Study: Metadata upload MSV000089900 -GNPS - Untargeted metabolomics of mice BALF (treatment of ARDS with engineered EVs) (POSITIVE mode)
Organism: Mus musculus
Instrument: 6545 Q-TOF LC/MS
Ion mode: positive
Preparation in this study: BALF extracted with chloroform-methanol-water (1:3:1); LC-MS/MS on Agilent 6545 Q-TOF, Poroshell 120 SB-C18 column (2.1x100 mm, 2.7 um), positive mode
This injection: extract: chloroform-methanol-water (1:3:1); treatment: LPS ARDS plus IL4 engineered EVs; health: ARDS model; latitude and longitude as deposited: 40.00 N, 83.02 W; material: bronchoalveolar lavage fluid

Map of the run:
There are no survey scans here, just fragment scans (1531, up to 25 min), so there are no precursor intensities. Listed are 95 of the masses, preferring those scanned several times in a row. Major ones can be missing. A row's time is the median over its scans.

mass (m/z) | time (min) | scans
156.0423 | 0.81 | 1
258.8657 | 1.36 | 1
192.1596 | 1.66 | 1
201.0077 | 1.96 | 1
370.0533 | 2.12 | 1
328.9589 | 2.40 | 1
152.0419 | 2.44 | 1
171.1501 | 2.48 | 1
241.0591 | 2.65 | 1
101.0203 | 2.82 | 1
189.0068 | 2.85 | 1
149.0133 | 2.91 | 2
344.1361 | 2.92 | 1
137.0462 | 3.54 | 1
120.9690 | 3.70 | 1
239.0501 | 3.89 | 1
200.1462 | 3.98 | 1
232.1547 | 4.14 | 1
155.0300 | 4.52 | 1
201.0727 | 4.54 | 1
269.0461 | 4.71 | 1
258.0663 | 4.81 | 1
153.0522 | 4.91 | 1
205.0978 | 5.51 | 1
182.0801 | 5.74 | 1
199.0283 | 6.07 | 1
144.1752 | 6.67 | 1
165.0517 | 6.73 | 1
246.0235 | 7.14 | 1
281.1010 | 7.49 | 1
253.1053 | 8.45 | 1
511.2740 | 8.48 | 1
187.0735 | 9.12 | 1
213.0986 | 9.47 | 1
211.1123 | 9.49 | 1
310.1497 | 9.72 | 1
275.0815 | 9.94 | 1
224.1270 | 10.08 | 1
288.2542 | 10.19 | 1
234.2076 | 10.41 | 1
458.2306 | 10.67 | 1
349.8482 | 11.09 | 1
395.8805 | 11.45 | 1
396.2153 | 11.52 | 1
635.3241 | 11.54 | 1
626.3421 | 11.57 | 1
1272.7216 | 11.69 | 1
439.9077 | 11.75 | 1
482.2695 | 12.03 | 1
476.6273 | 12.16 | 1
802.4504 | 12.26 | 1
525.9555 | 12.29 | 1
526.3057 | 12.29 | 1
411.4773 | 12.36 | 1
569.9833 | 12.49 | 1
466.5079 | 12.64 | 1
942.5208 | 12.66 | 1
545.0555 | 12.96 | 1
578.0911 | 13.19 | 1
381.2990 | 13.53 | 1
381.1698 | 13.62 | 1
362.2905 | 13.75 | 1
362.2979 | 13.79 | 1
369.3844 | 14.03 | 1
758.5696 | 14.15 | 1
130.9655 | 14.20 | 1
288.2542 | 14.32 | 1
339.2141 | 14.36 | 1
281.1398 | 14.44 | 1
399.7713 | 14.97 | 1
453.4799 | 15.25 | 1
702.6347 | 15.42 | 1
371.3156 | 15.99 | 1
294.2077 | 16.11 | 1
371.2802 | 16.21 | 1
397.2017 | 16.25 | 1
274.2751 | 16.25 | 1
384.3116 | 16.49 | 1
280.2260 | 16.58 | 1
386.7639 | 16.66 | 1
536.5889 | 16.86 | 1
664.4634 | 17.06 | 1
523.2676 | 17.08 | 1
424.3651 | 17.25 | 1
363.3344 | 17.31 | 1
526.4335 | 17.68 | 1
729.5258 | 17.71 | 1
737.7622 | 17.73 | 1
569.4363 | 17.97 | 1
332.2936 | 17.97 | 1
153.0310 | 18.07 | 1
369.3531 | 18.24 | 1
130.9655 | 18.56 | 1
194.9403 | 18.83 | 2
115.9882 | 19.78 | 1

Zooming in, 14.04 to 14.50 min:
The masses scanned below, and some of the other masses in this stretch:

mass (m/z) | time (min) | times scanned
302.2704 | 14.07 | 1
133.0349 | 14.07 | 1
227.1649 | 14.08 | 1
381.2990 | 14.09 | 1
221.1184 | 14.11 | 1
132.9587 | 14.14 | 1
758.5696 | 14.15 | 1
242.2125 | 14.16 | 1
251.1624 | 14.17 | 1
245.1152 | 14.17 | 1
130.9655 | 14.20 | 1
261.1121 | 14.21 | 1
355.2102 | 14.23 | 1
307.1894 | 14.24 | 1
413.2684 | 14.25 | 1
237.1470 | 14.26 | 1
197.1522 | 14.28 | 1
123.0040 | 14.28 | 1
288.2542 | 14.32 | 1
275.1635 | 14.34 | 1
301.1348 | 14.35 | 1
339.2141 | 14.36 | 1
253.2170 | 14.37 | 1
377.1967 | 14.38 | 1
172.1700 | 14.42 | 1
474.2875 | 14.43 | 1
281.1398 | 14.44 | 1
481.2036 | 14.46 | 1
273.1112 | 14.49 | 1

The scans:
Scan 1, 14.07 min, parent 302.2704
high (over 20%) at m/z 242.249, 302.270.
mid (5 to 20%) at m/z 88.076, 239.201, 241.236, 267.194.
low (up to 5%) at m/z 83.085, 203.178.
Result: Likely formula C17H35NO3 ([M+H]+, ion C17H36NO3+). This scan alone may not settle the call. (p = 0.77).
Fragment ions:
83.085 C6H11+
88.076 C4H10NO+
239.201 C15H27O2+
242.249 C15H32NO+ (C2H4O2 lost)
302.270 precursor

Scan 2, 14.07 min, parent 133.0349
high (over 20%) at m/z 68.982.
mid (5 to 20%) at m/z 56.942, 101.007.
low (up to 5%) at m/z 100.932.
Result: Probably not a sample metabolite as such: magnesium adduct ion, MgC3H9O4+. (p = 0.74)

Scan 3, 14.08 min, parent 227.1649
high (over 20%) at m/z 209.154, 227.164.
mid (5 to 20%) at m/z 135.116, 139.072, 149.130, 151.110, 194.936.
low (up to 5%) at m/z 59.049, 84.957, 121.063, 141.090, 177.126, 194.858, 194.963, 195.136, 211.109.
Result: Ion formula C13H23O3+; adduct and structure open. (p = 0.96).
Fragment ions:
59.049 C3H7O+
135.116 C10H15+ (C3H8O3 lost)
141.090 C8H13O2+ (C5H10O lost)
209.154 C13H21O2+ (H2O lost)
227.164 precursor

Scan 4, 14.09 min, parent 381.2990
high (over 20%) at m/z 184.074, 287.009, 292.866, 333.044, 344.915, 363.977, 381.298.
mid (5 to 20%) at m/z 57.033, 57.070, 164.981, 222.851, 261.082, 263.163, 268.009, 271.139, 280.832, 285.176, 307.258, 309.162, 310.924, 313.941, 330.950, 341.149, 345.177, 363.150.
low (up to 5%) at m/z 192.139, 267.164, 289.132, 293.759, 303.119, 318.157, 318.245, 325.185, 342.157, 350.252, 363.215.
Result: No formula scored well. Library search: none.

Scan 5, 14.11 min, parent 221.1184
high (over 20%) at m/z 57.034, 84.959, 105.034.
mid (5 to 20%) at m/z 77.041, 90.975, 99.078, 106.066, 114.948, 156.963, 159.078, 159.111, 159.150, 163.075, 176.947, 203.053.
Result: Ion formula probably C13H17O3+. This scan alone may not settle the call. (p = 0.85).
Fragment ions:
57.034 C3H5O+
105.034 C7H5O+
163.075 C10H11O2+ (C3H6O lost)

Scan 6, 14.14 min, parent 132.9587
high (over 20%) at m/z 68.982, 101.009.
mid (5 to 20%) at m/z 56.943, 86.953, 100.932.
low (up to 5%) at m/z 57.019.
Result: Reads as inorganic or metal-containing ion. (p = 0.80)

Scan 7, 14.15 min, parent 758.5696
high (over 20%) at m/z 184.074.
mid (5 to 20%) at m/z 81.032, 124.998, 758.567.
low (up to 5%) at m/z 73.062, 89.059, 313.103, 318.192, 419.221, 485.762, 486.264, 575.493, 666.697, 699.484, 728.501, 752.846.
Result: [M+H]+ of PC 34:2, C42H80NO8P (rule-based lipid annotation). Only the total of carbons and double bonds is known.
Fragment ions:
184.074 C5H15NO4P+
419.221 C20H36O7P+
758.567 precursor

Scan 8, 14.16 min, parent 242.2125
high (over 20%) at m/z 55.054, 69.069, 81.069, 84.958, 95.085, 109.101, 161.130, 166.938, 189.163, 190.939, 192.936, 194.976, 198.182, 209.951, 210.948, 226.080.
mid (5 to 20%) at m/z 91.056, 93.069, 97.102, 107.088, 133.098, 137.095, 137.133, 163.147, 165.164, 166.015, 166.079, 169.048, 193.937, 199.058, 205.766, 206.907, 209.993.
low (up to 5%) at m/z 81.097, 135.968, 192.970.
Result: Ion formula C14H28NO2+; adduct and structure open. (p = 1.00).
Fragment ions:
55.054 C4H7+
69.069 C5H9+
81.069 C6H9+
95.085 C7H11+
97.102 C7H13+
109.101 C8H13+
137.133 C10H17+
163.147 C12H19+
165.164 C12H21+ (C2H7NO2 lost)
189.163 C14H21+ (2 H2O + NH3 lost)

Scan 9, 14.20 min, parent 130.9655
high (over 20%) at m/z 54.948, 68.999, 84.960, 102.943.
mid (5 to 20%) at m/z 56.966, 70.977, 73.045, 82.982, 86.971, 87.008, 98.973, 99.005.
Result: Reads as inorganic or metal-containing ion. (p = 0.80)

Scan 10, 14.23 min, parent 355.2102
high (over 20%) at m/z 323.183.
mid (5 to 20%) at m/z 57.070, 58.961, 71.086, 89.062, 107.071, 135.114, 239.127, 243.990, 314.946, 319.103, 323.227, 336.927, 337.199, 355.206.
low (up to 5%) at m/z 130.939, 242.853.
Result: Ion formula probably C17H32NaO6+. (p = 0.53).
Fragment ions:
57.070 C4H9+
71.086 C5H11+
107.071 C4H11O3+
239.127 C11H20NaO4+
323.183 C16H28NaO5+ (CH4O lost)
337.199 C17H30NaO5+ (H2O lost)
355.206 precursor

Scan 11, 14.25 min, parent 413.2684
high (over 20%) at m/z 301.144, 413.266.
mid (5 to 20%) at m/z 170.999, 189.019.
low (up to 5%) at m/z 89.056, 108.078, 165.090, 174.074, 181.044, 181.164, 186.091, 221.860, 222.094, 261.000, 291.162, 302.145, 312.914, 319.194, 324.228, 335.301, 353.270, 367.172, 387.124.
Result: Ion formula C24H38NaO4+; adduct and structure open.

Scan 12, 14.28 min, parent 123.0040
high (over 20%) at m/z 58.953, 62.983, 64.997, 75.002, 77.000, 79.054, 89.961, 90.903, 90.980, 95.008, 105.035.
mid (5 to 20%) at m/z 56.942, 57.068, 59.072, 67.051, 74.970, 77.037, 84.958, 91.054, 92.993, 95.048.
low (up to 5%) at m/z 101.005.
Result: Reads as inorganic or metal-containing ion. This scan alone may not settle the call. (p = 0.75)

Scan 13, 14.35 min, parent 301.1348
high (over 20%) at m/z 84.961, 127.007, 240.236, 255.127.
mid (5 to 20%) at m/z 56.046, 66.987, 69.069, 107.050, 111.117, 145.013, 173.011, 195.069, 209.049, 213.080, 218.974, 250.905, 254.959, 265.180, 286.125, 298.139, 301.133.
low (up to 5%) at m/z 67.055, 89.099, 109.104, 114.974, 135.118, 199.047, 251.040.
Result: No formula scored well. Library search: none.

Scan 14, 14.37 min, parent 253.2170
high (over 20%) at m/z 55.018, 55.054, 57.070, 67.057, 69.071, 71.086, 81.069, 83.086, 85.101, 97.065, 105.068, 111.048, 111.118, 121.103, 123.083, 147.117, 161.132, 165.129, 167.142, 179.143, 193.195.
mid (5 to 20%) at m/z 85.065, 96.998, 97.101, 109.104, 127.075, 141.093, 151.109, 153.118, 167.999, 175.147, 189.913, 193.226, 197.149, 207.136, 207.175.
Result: Ion formula C16H29O2+; adduct and structure open. (p = 0.99).
Fragment ions:
55.018 C3H3O+
55.054 C4H7+
57.070 C4H9+
69.071 C5H9+
71.086 C5H11+
81.069 C6H9+
83.086 C6H11+
85.065 C5H9O+
85.101 C6H13+
97.065 C6H9O+
97.101 C7H13+
111.118 C8H15+
127.075 C7H11O2+
175.147 C13H19+
179.143 C12H19O+ (C4H10O lost)
193.195 C14H25+ (C2H4O2 lost)
207.175 C14H23O+ (C2H6O lost)

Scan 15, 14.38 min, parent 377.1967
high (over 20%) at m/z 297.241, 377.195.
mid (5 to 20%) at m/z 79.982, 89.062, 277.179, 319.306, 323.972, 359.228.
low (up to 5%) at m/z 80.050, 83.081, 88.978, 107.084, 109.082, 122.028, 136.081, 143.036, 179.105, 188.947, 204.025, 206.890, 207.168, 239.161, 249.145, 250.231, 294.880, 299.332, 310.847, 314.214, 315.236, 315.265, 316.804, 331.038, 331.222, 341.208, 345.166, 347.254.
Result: Mass differences fit SO3 to 297.241. No formula scored well. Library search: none.

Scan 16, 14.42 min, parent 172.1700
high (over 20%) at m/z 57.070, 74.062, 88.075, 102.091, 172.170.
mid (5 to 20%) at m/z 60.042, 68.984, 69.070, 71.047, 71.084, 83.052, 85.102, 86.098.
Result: Likely formula C10H21NO ([M+H]+, ion C10H22NO+). This scan alone may not settle the call. (p = 0.92).
Ranked candidates for C10H21NO [M+H]+:
30% Decanamide, CCCCCCCCCC(N)=O
70% none of these
Fragment ions:
57.070 C4H9+
69.070 C5H9+
85.102 C6H13+ (C4H9NO lost)
88.075 C4H10NO+ (C6H12 lost)
102.091 C5H12NO+ (C5H10 lost)
172.170 precursor

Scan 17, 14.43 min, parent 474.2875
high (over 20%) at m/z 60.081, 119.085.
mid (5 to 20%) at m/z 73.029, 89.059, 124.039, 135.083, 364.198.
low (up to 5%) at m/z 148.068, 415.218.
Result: No formula scored well. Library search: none.

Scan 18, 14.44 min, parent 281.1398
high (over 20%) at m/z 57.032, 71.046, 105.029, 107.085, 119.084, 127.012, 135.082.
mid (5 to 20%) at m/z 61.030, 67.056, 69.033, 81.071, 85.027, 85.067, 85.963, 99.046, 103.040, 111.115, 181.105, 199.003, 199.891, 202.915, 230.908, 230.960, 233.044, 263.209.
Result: Likely formula C15H20O5 ([M+H]+, ion C15H21O5+). Much of the strong signal is not assigned to this ion.

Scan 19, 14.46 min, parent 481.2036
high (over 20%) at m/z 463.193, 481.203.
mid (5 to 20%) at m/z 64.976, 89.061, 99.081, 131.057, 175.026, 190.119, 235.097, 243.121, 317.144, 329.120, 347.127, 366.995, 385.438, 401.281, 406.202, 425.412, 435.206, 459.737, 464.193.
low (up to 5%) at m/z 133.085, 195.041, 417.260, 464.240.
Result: Mass differences fit H2O to 463.193. No formula scored well. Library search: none.

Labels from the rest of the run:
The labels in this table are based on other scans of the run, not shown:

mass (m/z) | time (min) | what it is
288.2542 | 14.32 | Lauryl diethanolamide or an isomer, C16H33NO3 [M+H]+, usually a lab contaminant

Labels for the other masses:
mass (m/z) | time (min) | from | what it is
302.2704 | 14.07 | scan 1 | probably C17H35NO3 [M+H]+
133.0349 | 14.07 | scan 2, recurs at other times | probably a magnesium adduct ion (perhaps background, or a peak's tail)
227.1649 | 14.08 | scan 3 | C13H23O3+
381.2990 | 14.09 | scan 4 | unlabelled
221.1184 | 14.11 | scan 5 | tentatively C13H17O3+
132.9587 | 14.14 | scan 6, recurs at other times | probably an inorganic or metal-containing ion (perhaps background, or a peak's tail)
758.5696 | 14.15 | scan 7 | PC 34:2, C42H80NO8P [M+H]+
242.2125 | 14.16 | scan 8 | C14H28NO2+
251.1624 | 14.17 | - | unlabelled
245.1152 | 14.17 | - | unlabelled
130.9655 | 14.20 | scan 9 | probably an inorganic or metal-containing ion
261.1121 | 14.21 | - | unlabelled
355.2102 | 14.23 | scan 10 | tentatively C17H32NaO6+
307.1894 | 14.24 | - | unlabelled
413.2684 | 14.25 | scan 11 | probably C24H38NaO4+
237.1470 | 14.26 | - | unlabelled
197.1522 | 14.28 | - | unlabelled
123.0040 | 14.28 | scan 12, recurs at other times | probably an inorganic or metal-containing ion (perhaps background, or a peak's tail)
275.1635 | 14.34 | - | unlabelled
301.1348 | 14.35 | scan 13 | unlabelled
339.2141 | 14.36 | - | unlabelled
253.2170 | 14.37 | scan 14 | C16H29O2+
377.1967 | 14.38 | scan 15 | unlabelled
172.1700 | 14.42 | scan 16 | probably C10H21NO [M+H]+
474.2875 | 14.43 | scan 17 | unlabelled
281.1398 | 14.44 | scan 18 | probably C15H20O5 [M+H]+ (the spectrum may be mixed)
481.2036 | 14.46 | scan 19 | unlabelled
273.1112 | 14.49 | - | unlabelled